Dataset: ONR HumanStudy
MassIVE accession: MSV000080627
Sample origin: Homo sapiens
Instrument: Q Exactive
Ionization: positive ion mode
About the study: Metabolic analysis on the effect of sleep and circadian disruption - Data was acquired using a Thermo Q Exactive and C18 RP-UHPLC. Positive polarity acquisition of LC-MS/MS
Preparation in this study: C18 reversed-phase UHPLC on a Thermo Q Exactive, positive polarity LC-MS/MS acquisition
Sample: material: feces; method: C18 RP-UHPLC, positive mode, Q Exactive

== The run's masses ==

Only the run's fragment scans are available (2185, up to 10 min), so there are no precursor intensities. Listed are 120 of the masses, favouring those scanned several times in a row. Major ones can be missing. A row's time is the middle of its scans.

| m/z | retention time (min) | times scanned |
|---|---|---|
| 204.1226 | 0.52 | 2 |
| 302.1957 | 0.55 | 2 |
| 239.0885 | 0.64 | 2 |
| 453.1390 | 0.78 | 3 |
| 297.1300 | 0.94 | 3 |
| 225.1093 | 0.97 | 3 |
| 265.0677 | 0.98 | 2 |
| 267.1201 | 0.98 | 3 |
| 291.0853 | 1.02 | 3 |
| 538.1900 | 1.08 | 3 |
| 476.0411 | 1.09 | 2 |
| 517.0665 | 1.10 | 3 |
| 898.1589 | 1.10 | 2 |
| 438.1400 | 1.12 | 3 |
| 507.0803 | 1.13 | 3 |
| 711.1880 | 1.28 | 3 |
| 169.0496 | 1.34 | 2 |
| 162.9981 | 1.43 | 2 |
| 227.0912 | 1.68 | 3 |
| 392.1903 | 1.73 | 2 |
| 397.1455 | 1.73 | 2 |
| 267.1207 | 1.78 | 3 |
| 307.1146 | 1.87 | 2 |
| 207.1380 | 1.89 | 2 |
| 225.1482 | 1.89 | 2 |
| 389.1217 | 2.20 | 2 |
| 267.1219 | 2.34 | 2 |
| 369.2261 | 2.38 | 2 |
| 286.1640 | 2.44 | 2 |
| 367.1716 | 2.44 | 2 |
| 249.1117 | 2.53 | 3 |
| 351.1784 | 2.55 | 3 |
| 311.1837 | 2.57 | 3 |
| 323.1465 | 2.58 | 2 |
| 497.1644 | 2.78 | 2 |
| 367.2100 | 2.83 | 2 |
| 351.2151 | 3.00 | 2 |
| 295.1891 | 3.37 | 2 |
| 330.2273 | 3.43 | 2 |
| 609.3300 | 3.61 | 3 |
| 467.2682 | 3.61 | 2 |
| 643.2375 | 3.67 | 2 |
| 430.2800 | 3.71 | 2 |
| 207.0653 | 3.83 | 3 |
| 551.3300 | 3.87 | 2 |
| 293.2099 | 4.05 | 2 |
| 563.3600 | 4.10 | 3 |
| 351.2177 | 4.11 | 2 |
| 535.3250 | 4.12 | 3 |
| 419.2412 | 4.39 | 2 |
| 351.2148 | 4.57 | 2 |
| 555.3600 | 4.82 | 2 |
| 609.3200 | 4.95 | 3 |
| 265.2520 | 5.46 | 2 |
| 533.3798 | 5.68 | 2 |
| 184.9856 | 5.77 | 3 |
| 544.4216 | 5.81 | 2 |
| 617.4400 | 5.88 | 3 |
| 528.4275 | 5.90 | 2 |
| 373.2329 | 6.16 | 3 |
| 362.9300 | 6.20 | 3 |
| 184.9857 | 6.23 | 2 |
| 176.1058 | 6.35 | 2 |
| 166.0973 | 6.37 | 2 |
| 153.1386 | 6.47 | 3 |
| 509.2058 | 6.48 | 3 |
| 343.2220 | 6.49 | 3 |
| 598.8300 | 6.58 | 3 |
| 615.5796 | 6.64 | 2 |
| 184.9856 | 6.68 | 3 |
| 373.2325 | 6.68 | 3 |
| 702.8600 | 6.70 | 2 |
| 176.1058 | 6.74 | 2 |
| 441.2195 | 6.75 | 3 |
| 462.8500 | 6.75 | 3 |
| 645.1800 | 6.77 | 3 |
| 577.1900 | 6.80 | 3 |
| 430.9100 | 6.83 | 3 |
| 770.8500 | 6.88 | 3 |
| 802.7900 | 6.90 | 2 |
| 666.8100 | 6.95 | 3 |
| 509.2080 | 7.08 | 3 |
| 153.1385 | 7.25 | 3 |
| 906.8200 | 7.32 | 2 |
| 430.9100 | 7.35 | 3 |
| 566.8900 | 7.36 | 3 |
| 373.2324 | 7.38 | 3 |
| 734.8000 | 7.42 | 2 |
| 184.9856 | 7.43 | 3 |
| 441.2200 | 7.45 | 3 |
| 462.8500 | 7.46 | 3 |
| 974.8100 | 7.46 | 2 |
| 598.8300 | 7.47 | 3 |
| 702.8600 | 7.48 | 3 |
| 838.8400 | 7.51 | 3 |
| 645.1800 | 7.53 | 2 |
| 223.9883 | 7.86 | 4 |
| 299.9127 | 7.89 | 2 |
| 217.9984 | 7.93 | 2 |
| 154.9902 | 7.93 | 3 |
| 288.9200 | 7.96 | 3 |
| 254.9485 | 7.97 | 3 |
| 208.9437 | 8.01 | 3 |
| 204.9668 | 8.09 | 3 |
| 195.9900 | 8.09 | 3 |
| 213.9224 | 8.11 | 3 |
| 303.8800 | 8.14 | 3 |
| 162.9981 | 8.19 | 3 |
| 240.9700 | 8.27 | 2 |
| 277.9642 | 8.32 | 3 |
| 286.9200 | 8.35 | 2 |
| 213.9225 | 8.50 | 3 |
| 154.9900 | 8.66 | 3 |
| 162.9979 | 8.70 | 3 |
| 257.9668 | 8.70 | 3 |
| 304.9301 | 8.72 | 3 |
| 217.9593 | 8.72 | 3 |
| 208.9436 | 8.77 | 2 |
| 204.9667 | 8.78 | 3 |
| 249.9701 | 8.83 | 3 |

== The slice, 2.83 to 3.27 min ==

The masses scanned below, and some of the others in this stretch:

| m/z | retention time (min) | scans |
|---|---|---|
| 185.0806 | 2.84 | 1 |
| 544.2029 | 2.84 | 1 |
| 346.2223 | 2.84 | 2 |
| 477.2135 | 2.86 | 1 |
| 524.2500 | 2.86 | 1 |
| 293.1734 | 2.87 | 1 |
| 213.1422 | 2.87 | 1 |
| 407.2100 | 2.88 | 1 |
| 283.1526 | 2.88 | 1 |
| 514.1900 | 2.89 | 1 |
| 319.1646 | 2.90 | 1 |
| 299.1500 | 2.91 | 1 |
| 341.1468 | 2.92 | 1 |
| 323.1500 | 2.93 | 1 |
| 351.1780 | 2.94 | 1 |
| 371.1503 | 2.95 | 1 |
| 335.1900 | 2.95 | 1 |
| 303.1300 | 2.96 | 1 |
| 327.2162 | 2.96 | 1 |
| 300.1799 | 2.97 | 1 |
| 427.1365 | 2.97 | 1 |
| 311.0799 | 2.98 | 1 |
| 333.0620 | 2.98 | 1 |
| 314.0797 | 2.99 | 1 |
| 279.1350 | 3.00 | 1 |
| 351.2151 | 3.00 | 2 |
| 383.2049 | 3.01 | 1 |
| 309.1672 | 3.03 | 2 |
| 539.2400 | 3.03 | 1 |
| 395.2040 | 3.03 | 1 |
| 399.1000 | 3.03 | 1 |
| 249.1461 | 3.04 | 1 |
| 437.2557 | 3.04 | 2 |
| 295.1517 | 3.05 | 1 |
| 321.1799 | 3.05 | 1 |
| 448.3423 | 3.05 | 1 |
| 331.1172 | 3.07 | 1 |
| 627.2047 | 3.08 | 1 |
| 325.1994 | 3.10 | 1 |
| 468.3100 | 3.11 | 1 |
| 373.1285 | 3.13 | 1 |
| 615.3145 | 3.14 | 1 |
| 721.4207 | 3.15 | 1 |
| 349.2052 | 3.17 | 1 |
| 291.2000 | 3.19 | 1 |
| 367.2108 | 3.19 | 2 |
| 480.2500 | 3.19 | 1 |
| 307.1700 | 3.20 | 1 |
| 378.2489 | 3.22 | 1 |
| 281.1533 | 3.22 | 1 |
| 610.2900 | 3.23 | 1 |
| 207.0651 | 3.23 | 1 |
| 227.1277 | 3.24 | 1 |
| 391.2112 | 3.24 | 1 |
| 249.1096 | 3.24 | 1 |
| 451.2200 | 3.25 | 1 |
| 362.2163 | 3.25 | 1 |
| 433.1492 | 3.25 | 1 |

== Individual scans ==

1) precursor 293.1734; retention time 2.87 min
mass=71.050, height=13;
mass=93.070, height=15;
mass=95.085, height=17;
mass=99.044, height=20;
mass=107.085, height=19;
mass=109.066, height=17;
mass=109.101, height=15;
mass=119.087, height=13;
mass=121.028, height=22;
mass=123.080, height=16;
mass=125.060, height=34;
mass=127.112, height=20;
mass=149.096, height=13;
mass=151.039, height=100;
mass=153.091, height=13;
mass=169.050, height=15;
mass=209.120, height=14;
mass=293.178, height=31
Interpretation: Likely formula C17H24O4 ([M+H]+, ion C17H25O4+).
Peak assignments: 71.050: C4H7O+; 93.070: C7H9+; 95.085: C7H11+; 99.044: C5H7O2+; 107.085: C8H11+; 109.066: C7H9O+; 109.101: C8H13+; 121.028: C7H5O2+; 125.060: C7H9O2+; 127.112: C8H15O+; 149.096: C10H13O+; 151.039: C8H7O3+; 153.091: C9H13O2+; 169.050: C8H9O4+; 293.178: precursor

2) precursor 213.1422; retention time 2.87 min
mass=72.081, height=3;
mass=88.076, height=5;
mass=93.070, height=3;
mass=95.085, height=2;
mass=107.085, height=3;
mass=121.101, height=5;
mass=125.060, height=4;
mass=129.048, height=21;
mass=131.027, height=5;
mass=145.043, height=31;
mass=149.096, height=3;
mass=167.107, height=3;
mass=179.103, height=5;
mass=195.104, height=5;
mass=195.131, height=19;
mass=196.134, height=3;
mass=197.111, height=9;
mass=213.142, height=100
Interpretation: Mass differences fit H2O to 195.131. Small ions: 121.101 C9H13+, 107.085 C8H11+, 95.085 C7H11+, 93.070 C7H9+, 72.081 C4H10N+.

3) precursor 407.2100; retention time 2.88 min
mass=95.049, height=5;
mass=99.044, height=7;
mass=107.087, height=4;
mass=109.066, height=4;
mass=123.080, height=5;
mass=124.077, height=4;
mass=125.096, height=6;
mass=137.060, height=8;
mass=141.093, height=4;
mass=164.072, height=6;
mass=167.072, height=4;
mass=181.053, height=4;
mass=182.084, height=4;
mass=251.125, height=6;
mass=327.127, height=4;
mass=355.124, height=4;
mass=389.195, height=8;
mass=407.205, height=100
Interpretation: Small ions: 124.077 C7H10NO+, 109.066 C7H9O+, 107.087 C8H11+.

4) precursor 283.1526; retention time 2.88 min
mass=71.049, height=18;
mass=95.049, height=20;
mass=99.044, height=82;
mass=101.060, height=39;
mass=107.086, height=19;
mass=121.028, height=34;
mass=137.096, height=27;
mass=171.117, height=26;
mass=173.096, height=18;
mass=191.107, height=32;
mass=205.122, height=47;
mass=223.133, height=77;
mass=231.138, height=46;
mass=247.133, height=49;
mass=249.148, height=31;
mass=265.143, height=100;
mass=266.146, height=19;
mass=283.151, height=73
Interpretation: Mass differences fit H2O to 265.143, 2 H2O to 247.133, C2H4O2 to 223.133, C6H10O4 to 137.096. Formula candidates: C15H23O5+ 0.89. If C15H23O5+: fragment formulas: 265.143 C15H21O4+, 247.133 C15H19O3+, 223.133 C13H19O3+, 205.122 C13H17O2+, 191.107 C12H15O2+, 173.096 C12H13O+, 171.117 C13H15+, 137.096 C9H13O+, 121.028 C7H5O2+, 107.086 C8H11+, 101.060 C5H9O2+, 99.044 C5H7O2+, 95.049 C6H7O+, 71.049 C4H7O+. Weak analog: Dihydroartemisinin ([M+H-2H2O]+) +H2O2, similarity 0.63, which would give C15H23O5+.

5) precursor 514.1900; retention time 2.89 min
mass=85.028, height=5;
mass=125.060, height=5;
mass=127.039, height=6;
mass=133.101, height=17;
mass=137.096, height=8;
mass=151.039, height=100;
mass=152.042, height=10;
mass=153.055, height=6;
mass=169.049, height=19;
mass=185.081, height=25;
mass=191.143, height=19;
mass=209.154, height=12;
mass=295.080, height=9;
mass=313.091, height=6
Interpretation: Tentatively COc1cc(C(=O)OCC2OC(Oc3cc(OC)c(OC)c(OC)c3)C(O)C(O)C2O)ccc1O or a related isomer (C23H28O12, [M+NH4]+).
Chance of each structure for C23H28O12 [M+NH4]+: COc1cc(C(=O)OCC2OC(Oc3cc(OC)c(OC)c(OC)c3)C(O)C(O)C2O)ccc1O: 11%; none of these: 89%
Peak assignments: 85.028: C4H5O2+; 125.060: C7H9O2+; 127.039: C6H7O3+; 133.101: C10H13+; 137.096: C9H13O+; 151.039: C8H7O3+; 153.055: C8H9O3+; 169.049: C8H9O4+; 185.081: C9H13O4+; 191.143: C13H19O+; 209.154: C13H21O2+; 295.080: C14H15O7+; 313.091: C14H17O8+

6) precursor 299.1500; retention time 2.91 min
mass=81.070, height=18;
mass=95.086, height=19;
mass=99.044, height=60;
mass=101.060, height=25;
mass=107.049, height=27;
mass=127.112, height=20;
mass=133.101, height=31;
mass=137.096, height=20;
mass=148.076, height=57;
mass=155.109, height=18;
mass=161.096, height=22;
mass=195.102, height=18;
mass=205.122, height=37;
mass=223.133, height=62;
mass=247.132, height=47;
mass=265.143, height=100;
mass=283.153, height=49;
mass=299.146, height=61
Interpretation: Mass differences fit C6H10O5 to 137.096. Small ions: 133.101 C10H13+, 95.086 C7H11+, 81.070 C6H9+. Formula candidates: C16H19N4O2+ 0.25; C15H23O6+ 0.13.

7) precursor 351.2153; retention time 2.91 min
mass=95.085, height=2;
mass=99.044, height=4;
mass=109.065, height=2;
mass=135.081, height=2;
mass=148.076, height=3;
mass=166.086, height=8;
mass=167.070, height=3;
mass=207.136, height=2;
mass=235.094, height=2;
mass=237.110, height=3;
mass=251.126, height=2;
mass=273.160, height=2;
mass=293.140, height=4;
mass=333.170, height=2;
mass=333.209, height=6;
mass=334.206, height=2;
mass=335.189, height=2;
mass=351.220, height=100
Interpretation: Ion formula probably C20H31O5+.
Peak assignments: 95.085: C7H11+; 99.044: C5H7O2+; 109.065: C7H9O+; 135.081: C9H11O+; 167.070: C9H11O3+; 251.126: C14H19O4+; 293.140: C16H21O5+ (loss of C4H10); 333.209: C20H29O4+ (loss of H2O); 351.220: precursor

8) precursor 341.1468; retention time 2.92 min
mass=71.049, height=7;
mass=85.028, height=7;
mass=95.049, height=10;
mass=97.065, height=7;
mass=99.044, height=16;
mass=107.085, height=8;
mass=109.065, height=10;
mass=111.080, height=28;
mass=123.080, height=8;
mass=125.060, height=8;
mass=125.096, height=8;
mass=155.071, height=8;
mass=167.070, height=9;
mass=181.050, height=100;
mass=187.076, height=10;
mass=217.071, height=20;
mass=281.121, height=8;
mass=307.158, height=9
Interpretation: Likely formula C17H22N2O4 ([M+Na]+, ion C17H22N2NaO4+). This ion alone may not settle the call.
Peak assignments: 71.049: C4H7O+; 85.028: C4H5O2+; 95.049: C6H7O+; 97.065: C6H9O+; 99.044: C5H7O2+; 107.085: C8H11+; 109.065: C7H9O+; 111.080: C7H11O+; 125.060: C7H9O2+; 155.071: C8H11O3+; 167.070: C9H11O3+; 181.050: C9H9O4+; 187.076: C12H11O2+

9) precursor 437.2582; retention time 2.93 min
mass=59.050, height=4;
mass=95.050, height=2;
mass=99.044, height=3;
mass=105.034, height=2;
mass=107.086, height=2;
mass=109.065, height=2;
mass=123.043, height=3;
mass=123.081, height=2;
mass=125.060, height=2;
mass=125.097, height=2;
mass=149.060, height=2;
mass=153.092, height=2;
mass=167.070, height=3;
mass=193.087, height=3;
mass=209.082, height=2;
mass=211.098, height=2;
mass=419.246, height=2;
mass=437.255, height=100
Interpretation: Mass differences fit H2O to 419.246. Small ions: 107.086 C8H11+, 59.050 C3H7O+.

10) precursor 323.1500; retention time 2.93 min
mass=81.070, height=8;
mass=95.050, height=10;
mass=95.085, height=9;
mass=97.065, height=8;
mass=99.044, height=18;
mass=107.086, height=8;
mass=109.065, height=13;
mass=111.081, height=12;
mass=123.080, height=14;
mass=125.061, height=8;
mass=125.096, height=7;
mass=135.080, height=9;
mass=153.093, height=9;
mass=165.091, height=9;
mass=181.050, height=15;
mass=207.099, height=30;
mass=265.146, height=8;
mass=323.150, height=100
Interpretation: Small ions: 107.086 C8H11+, 95.085 C7H11+, 95.050 C6H7O+, 81.070 C6H9+. Formula candidates: C18H19N4O2+ 0.21.

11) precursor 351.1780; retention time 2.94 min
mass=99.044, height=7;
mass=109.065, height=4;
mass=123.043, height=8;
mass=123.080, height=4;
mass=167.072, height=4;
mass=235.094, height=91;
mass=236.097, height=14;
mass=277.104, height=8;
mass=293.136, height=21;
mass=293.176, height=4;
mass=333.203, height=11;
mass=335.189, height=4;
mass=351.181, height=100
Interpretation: Likely formula C17H28O6 ([M+Na]+, ion C17H28NaO6+). This scan alone may not settle the call.
Peak assignments: 99.044: C5H7O2+; 109.065: C7H9O+; 123.043: C7H7O2+; 235.094: C11H16NaO4+; 277.104: C13H18NaO5+ (loss of C4H10O); 293.176: C17H25O4+; 351.181: precursor

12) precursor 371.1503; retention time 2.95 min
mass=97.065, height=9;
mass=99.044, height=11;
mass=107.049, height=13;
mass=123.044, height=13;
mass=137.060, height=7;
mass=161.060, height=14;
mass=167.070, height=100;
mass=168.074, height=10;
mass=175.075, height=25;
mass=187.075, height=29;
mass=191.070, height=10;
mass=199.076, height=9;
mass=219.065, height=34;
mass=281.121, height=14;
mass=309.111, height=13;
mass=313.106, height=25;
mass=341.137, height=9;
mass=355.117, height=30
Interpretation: Ion formula probably C21H23O6+. This scan alone may not settle the call.
Chance of each structure for C21H24O7 [M+H-H2O]+: Simulanol, COc1cc(C2Oc3c(OC)cc(C=CCO)cc3C2CO)cc(OC)c1O: 14%; none of these: 86%
Peak assignments: 97.065: C6H9O+; 99.044: C5H7O2+; 107.049: C7H7O+; 123.044: C7H7O2+; 137.060: C8H9O2+; 161.060: C10H9O2+; 167.070: C9H11O3+; 175.075: C11H11O2+; 187.075: C12H11O2+; 191.070: C11H11O3+; 199.076: C13H11O2+; 219.065: C12H11O4+; 309.111: C19H17O4+ (loss of C2H6O2); 313.106: C18H17O5+ (loss of C3H6O); 341.137: C20H21O5+ (loss of CH2O); 355.117: C20H19O6+ (loss of CH4)

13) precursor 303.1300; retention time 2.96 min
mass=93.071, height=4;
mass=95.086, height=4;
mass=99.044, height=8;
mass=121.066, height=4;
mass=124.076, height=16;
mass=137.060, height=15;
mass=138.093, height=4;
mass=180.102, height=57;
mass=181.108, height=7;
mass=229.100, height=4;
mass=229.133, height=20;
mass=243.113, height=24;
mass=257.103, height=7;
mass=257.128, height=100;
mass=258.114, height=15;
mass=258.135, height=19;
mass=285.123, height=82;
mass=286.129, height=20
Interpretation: Likely formula C16H18N2O4 ([M+H]+, ion C16H19N2O4+).
Peak assignments: 93.071: C7H9+; 95.086: C7H11+; 99.044: C5H7O2+; 121.066: C8H9O+; 124.076: C7H10NO+; 137.060: C8H9O2+; 180.102: C10H14NO2+; 229.133: C14H17N2O+ (loss of C2H2O3); 243.113: C14H15N2O2+ (loss of C2H4O2); 257.128: C15H17N2O2+ (loss of CH2O2); 258.114: C15H16NO3+ (loss of CH3NO); 285.123: C16H17N2O3+ (loss of H2O)

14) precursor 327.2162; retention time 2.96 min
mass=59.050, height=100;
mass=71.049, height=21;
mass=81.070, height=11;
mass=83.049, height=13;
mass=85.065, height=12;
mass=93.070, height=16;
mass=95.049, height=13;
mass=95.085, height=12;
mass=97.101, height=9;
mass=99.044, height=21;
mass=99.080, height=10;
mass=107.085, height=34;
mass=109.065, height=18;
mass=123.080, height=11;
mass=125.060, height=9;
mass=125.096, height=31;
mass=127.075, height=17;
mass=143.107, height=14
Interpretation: Likely formula C18H30O5 ([M+H]+, ion C18H31O5+).
Peak assignments: 59.050: C3H7O+; 71.049: C4H7O+; 81.070: C6H9+; 83.049: C5H7O+; 85.065: C5H9O+; 93.070: C7H9+; 95.049: C6H7O+; 95.085: C7H11+; 97.101: C7H13+; 99.044: C5H7O2+; 99.080: C6H11O+; 107.085: C8H11+; 109.065: C7H9O+; 125.060: C7H9O2+; 127.075: C7H11O2+; 143.107: C8H15O2+

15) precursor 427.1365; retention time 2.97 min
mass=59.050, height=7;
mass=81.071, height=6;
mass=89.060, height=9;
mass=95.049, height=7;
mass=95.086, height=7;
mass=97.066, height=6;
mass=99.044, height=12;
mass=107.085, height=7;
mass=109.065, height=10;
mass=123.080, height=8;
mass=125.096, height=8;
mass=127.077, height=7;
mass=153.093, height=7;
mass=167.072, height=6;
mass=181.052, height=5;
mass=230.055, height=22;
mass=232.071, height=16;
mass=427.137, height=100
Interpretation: Likely formula C21H24O8 ([M+Na]+, ion C21H24NaO8+). This scan alone may not settle the call.
Peak assignments: 59.050: C3H7O+; 81.071: C6H9+; 89.060: C4H9O2+; 95.049: C6H7O+; 95.086: C7H11+; 97.066: C6H9O+; 99.044: C5H7O2+; 107.085: C8H11+; 109.065: C7H9O+; 427.137: precursor

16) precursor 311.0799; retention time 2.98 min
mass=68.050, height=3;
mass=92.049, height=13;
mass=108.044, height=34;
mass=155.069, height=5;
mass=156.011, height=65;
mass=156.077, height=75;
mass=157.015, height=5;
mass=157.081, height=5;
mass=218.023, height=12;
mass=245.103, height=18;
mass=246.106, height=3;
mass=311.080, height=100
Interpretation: Sulfadimethoxine, C12H14N4O4S, [M+H]+, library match (level 2). SMILES COc1cc(NS(=O)(=O)c2ccc(N)cc2)nc(OC)n1 Alternative with the same formula: Sulfadoxine (COc1ncnc(NS(=O)(=O)c2ccc(N)cc2)c1OC).
Peak assignments: 92.049: C6H6N+; 108.044: C6H6NO+; 156.011: C6H6NO2S+; 156.077: C6H10N3O2+; 218.023: C6H8N3O4S+ (loss of C6H7N); 245.103: C12H13N4O2+ (loss of H2O2S); 311.080: precursor

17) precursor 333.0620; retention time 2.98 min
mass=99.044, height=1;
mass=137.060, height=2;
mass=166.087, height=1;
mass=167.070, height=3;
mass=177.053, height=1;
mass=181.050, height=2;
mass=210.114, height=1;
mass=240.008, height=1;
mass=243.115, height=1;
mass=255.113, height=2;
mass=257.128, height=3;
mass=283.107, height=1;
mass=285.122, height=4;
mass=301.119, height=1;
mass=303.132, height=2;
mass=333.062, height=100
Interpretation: Elutes with scan 16, and together they fit one molecule, C12H14N4O4S, as [M+H]+ there and [M+Na]+ here. That would make the ion C12H14N4NaO4S+.

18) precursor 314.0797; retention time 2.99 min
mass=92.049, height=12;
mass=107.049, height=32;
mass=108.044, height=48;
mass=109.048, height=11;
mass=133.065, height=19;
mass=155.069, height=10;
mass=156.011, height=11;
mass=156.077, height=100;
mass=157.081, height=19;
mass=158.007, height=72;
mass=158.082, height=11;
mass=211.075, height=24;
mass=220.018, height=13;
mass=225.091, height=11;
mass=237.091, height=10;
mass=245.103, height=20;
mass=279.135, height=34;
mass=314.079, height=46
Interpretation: Small ions: 92.049 C6H6N+. Formula candidates: C12H16N3O5S+ 0.45.

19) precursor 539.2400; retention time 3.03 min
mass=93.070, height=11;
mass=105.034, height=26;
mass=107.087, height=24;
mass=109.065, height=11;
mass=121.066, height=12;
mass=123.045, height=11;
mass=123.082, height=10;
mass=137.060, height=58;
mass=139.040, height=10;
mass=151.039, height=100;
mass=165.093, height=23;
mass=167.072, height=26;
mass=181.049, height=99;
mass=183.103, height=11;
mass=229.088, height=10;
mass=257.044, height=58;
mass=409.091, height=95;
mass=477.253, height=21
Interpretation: Small ions: 121.066 C8H9O+, 107.087 C8H11+, 93.070 C7H9+.

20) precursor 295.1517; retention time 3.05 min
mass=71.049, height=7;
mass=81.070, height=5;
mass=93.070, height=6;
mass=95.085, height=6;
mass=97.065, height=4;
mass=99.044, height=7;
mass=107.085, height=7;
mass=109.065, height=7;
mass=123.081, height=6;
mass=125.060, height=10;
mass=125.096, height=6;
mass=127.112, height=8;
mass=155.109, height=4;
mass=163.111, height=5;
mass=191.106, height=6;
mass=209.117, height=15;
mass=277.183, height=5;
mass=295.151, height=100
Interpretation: Reads as inorganic or metal-containing ion. This scan alone may not settle the call.

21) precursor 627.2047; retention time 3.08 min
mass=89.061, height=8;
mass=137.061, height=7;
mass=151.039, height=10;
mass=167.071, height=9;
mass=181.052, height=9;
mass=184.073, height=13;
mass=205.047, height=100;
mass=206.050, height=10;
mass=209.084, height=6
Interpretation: Likely formula C30H36O13 ([M+Na]+, ion C30H36NaO13+). This ion alone may not settle the call.
Peak assignments: 89.061: C4H9O2+; 151.039: C8H7O3+; 167.071: C9H11O3+; 205.047: C9H10NaO4+

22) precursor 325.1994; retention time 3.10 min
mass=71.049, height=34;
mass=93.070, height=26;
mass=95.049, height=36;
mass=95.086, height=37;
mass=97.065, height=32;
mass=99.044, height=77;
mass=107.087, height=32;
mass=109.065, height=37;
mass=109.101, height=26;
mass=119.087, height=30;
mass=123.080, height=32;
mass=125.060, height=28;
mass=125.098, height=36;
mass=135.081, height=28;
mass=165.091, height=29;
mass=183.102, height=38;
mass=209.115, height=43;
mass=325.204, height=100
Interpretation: Ion formula probably C18H29O5+.
Peak assignments: 71.049: C4H7O+; 93.070: C7H9+; 95.049: C6H7O+; 95.086: C7H11+; 97.065: C6H9O+; 99.044: C5H7O2+; 107.087: C8H11+; 109.065: C7H9O+; 109.101: C8H13+; 119.087: C9H11+; 125.060: C7H9O2+; 135.081: C9H11O+; 165.091: C10H13O2+; 183.102: C10H15O3+; 325.204: precursor

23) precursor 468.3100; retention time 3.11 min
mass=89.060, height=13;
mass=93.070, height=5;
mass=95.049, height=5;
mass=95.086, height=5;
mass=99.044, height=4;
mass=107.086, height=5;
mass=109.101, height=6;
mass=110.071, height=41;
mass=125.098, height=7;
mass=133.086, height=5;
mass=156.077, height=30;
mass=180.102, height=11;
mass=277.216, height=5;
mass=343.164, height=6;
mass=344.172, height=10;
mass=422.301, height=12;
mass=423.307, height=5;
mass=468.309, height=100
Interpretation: Ion formula probably C24H42N3O6+. This scan alone may not settle the call.
Peak assignments: 93.070: C7H9+; 95.049: C6H7O+; 95.086: C7H11+; 99.044: C5H7O2+; 107.086: C8H11+; 109.101: C8H13+; 110.071: C5H8N3+; 156.077: C6H10N3O2+; 180.102: C10H14NO2+; 277.216: C18H29O2+; 422.301: C23H40N3O4+ (loss of CH2O2); 468.309: precursor

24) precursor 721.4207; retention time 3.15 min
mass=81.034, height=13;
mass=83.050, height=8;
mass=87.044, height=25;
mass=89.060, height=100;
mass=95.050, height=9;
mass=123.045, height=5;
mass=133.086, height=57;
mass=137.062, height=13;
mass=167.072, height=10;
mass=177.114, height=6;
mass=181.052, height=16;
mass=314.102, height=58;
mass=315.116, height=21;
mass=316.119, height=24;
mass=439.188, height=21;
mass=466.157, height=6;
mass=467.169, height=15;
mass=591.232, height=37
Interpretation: Small ions: 89.060 C4H9O2+, 87.044 C4H7O2+, 81.034 C5H5O+. Often a marker: 89.060 (polyethylene glycol unit); isomers are possible.

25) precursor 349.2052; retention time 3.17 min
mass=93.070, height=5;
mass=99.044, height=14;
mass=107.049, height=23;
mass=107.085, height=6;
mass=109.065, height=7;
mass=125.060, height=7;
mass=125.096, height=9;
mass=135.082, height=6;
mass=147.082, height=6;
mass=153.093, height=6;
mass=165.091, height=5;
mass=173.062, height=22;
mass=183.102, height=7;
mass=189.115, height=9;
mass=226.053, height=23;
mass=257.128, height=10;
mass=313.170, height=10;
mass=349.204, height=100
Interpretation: Small ions: 107.085 C8H11+, 93.070 C7H9+.

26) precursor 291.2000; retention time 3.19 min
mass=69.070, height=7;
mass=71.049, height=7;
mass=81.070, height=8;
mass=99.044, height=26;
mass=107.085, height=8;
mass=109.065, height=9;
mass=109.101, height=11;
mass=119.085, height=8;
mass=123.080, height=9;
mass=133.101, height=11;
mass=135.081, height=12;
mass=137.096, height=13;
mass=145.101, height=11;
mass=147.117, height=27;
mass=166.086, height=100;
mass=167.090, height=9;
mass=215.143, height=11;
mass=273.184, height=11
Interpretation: Small ions: 81.070 C6H9+, 69.070 C5H9+.

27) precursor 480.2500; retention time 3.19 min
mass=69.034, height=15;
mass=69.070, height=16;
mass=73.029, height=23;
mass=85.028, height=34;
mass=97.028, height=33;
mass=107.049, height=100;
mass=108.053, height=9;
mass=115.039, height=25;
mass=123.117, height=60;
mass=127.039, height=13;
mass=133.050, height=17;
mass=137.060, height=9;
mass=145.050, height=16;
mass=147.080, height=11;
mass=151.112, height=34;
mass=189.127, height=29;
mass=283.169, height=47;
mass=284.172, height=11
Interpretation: Small ions: 123.117 C9H15+, 115.039 C5H7O3+, 85.028 C4H5O2+, 73.029 C3H5O2+, 69.070 C5H9+.

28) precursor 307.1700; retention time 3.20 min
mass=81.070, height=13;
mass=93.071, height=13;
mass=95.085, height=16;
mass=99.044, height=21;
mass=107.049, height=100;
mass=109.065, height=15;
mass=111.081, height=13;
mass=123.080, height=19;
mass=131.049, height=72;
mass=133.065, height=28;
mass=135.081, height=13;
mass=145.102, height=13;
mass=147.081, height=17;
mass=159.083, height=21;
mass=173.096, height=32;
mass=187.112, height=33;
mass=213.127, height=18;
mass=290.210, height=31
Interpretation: Small ions: 145.102 C11H13+, 95.085 C7H11+, 93.071 C7H9+, 81.070 C6H9+. Formula candidates: C21H23O2+ 0.33.

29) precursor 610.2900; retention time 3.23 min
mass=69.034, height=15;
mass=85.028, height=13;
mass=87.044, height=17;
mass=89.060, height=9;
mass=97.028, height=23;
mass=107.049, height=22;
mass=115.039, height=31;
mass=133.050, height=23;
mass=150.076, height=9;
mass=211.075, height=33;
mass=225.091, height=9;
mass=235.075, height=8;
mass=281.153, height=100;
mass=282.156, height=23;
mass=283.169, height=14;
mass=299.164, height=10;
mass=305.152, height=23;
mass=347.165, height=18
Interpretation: Tentatively Aceroside III, OCC1(O)COC(OCC2OC(OC3CCCCc4ccc(O)c(c4)Oc4ccc(cc4)CC3)C(O)C(O)C2O)C1O or a related isomer (C30H40O12, [M+NH4]+).
Chance of each structure for C30H40O12 [M+NH4]+: Aceroside III, OCC1(O)COC(OCC2OC(OC3CCCCc4ccc(O)c(c4)Oc4ccc(cc4)CC3)C(O)C(O)C2O)C1O: 34%; OCC1(O)COC(OCC2OC(OC3CCCCc4ccc(O)c(c4)Oc4cccc(c4)CC3)C(O)C(O)C2O)C1O: 13%; none of these: 53%
Peak assignments: 69.034: C4H5O+; 85.028: C4H5O2+; 87.044: C4H7O2+; 89.060: C4H9O2+; 97.028: C5H5O2+; 107.049: C7H7O+; 115.039: C5H7O3+; 133.050: C5H9O4+; 150.076: C5H12NO4+; 211.075: C14H11O2+; 225.091: C15H13O2+; 235.075: C16H11O2+; 281.153: C19H21O2+; 283.169: C19H23O2+; 299.164: C19H23O3+; 305.152: C21H21O2+

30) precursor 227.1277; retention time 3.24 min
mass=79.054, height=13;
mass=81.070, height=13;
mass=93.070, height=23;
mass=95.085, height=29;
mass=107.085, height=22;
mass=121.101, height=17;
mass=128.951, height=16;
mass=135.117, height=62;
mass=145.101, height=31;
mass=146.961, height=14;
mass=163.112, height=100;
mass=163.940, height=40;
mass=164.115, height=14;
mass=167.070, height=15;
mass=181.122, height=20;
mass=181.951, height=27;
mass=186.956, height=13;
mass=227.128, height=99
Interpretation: Likely formula C12H18O4 ([M+H]+, ion C12H19O4+).
Peak assignments: 79.054: C6H7+; 81.070: C6H9+; 93.070: C7H9+; 95.085: C7H11+; 107.085: C8H11+; 121.101: C9H13+; 135.117: C10H15+ (loss of C2H4O4); 145.101: C11H13+; 163.112: C11H15O+ (loss of CH2O2 + H2O); 167.070: C9H11O3+ (loss of C3H8O); 181.122: C11H17O2+ (loss of CH2O2); 227.128: precursor

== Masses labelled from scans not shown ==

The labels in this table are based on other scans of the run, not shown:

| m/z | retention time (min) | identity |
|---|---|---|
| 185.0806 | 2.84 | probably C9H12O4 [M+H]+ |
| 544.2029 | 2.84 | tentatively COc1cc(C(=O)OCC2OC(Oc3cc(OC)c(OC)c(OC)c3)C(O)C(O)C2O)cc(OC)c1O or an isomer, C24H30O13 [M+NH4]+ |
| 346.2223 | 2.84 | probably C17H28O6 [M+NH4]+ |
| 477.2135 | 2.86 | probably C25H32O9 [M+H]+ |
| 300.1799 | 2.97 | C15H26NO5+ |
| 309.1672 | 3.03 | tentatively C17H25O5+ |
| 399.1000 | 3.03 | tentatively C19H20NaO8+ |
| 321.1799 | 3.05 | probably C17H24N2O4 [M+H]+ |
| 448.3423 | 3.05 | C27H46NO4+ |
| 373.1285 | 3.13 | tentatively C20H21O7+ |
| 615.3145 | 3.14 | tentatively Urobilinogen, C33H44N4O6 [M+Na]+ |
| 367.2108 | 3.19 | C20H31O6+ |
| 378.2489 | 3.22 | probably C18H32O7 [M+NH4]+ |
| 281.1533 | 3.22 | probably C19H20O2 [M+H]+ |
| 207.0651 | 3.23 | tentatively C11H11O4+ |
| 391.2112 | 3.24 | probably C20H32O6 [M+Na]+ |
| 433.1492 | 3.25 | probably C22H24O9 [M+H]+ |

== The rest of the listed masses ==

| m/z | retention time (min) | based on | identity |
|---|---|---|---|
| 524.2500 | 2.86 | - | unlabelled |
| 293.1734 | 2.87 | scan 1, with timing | probably [M+H-2H2O]+ of the molecule that gives 351.1780 (C17H28O6) |
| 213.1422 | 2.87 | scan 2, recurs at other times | unlabelled (perhaps background, or a peak's tail) |
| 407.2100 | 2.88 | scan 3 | unlabelled |
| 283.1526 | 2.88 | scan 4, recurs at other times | unlabelled (perhaps background, or a peak's tail) |
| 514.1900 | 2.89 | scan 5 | tentatively COc1cc(C(=O)OCC2OC(Oc3cc(OC)c(OC)c(OC)c3)C(O)C(O)C2O)ccc1O or an isomer, C23H28O12 [M+NH4]+ |
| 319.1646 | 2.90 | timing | probably [M+H]+ of the molecule that gives 341.1468 (C17H22N2O4) |
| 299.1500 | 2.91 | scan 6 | unlabelled |
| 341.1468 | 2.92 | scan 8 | probably C17H22N2O4 [M+Na]+ |
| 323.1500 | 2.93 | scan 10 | unlabelled |
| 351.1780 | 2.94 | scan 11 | probably C17H28O6 [M+Na]+ |
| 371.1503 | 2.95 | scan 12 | tentatively C21H23O6+ |
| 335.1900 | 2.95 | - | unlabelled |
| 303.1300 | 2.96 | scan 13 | probably C16H18N2O4 [M+H]+ |
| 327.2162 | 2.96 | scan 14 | probably C18H30O5 [M+H]+ |
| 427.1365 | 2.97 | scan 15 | probably C21H24O8 [M+Na]+ |
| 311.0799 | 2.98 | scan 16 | putatively Sulfadimethoxine or an isomer, C12H14N4O4S [M+H]+, often an added standard |
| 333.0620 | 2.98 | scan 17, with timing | probably [M+Na]+ of the molecule that gives 311.0799 (putatively Sulfadimethoxine or an isomer), often an added standard |
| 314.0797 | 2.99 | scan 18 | unlabelled |
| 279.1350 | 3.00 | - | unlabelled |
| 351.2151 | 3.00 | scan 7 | tentatively C20H31O5+ |
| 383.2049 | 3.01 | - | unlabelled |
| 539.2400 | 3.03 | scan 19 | unlabelled |
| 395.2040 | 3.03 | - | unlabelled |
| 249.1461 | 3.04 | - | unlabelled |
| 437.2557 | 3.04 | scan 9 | unlabelled |
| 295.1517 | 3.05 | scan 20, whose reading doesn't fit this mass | unlabelled |
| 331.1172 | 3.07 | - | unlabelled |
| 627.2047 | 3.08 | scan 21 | probably C30H36O13 [M+Na]+ |
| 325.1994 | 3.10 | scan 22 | tentatively C18H29O5+ |
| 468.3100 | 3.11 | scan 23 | tentatively C24H42N3O6+ |
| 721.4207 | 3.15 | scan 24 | unlabelled |
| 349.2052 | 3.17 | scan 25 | unlabelled |
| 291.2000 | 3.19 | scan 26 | unlabelled |
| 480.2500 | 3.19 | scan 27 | unlabelled |
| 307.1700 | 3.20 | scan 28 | unlabelled |
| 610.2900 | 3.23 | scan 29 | tentatively Aceroside III or an isomer, C30H40O12 [M+NH4]+ |
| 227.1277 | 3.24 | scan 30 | probably C12H18O4 [M+H]+ |
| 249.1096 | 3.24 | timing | probably [M+Na]+ of the molecule that gives 227.1277 (C12H18O4) |
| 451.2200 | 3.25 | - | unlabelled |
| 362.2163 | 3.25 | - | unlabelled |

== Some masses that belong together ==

- At 2.92 min, 2 masses probably come from one molecule, C17H22N2O4: 341.1468 [M+Na]+ and 319.1646 [M+H]+.
- At 2.94 min, 2 masses probably come from one molecule, C17H28O6: 351.1780 [M+Na]+ and 293.1734 [M+H-2H2O]+.
- At 2.98 min, 2 masses probably come from one molecule, putatively Sulfadimethoxine or an isomer (C12H14N4O4S), often an added standard: 311.0799 [M+H]+ and 333.0620 [M+Na]+.
- At 3.24 min, 2 masses probably come from one molecule, C12H18O4: 227.1277 [M+H]+ and 249.1096 [M+Na]+.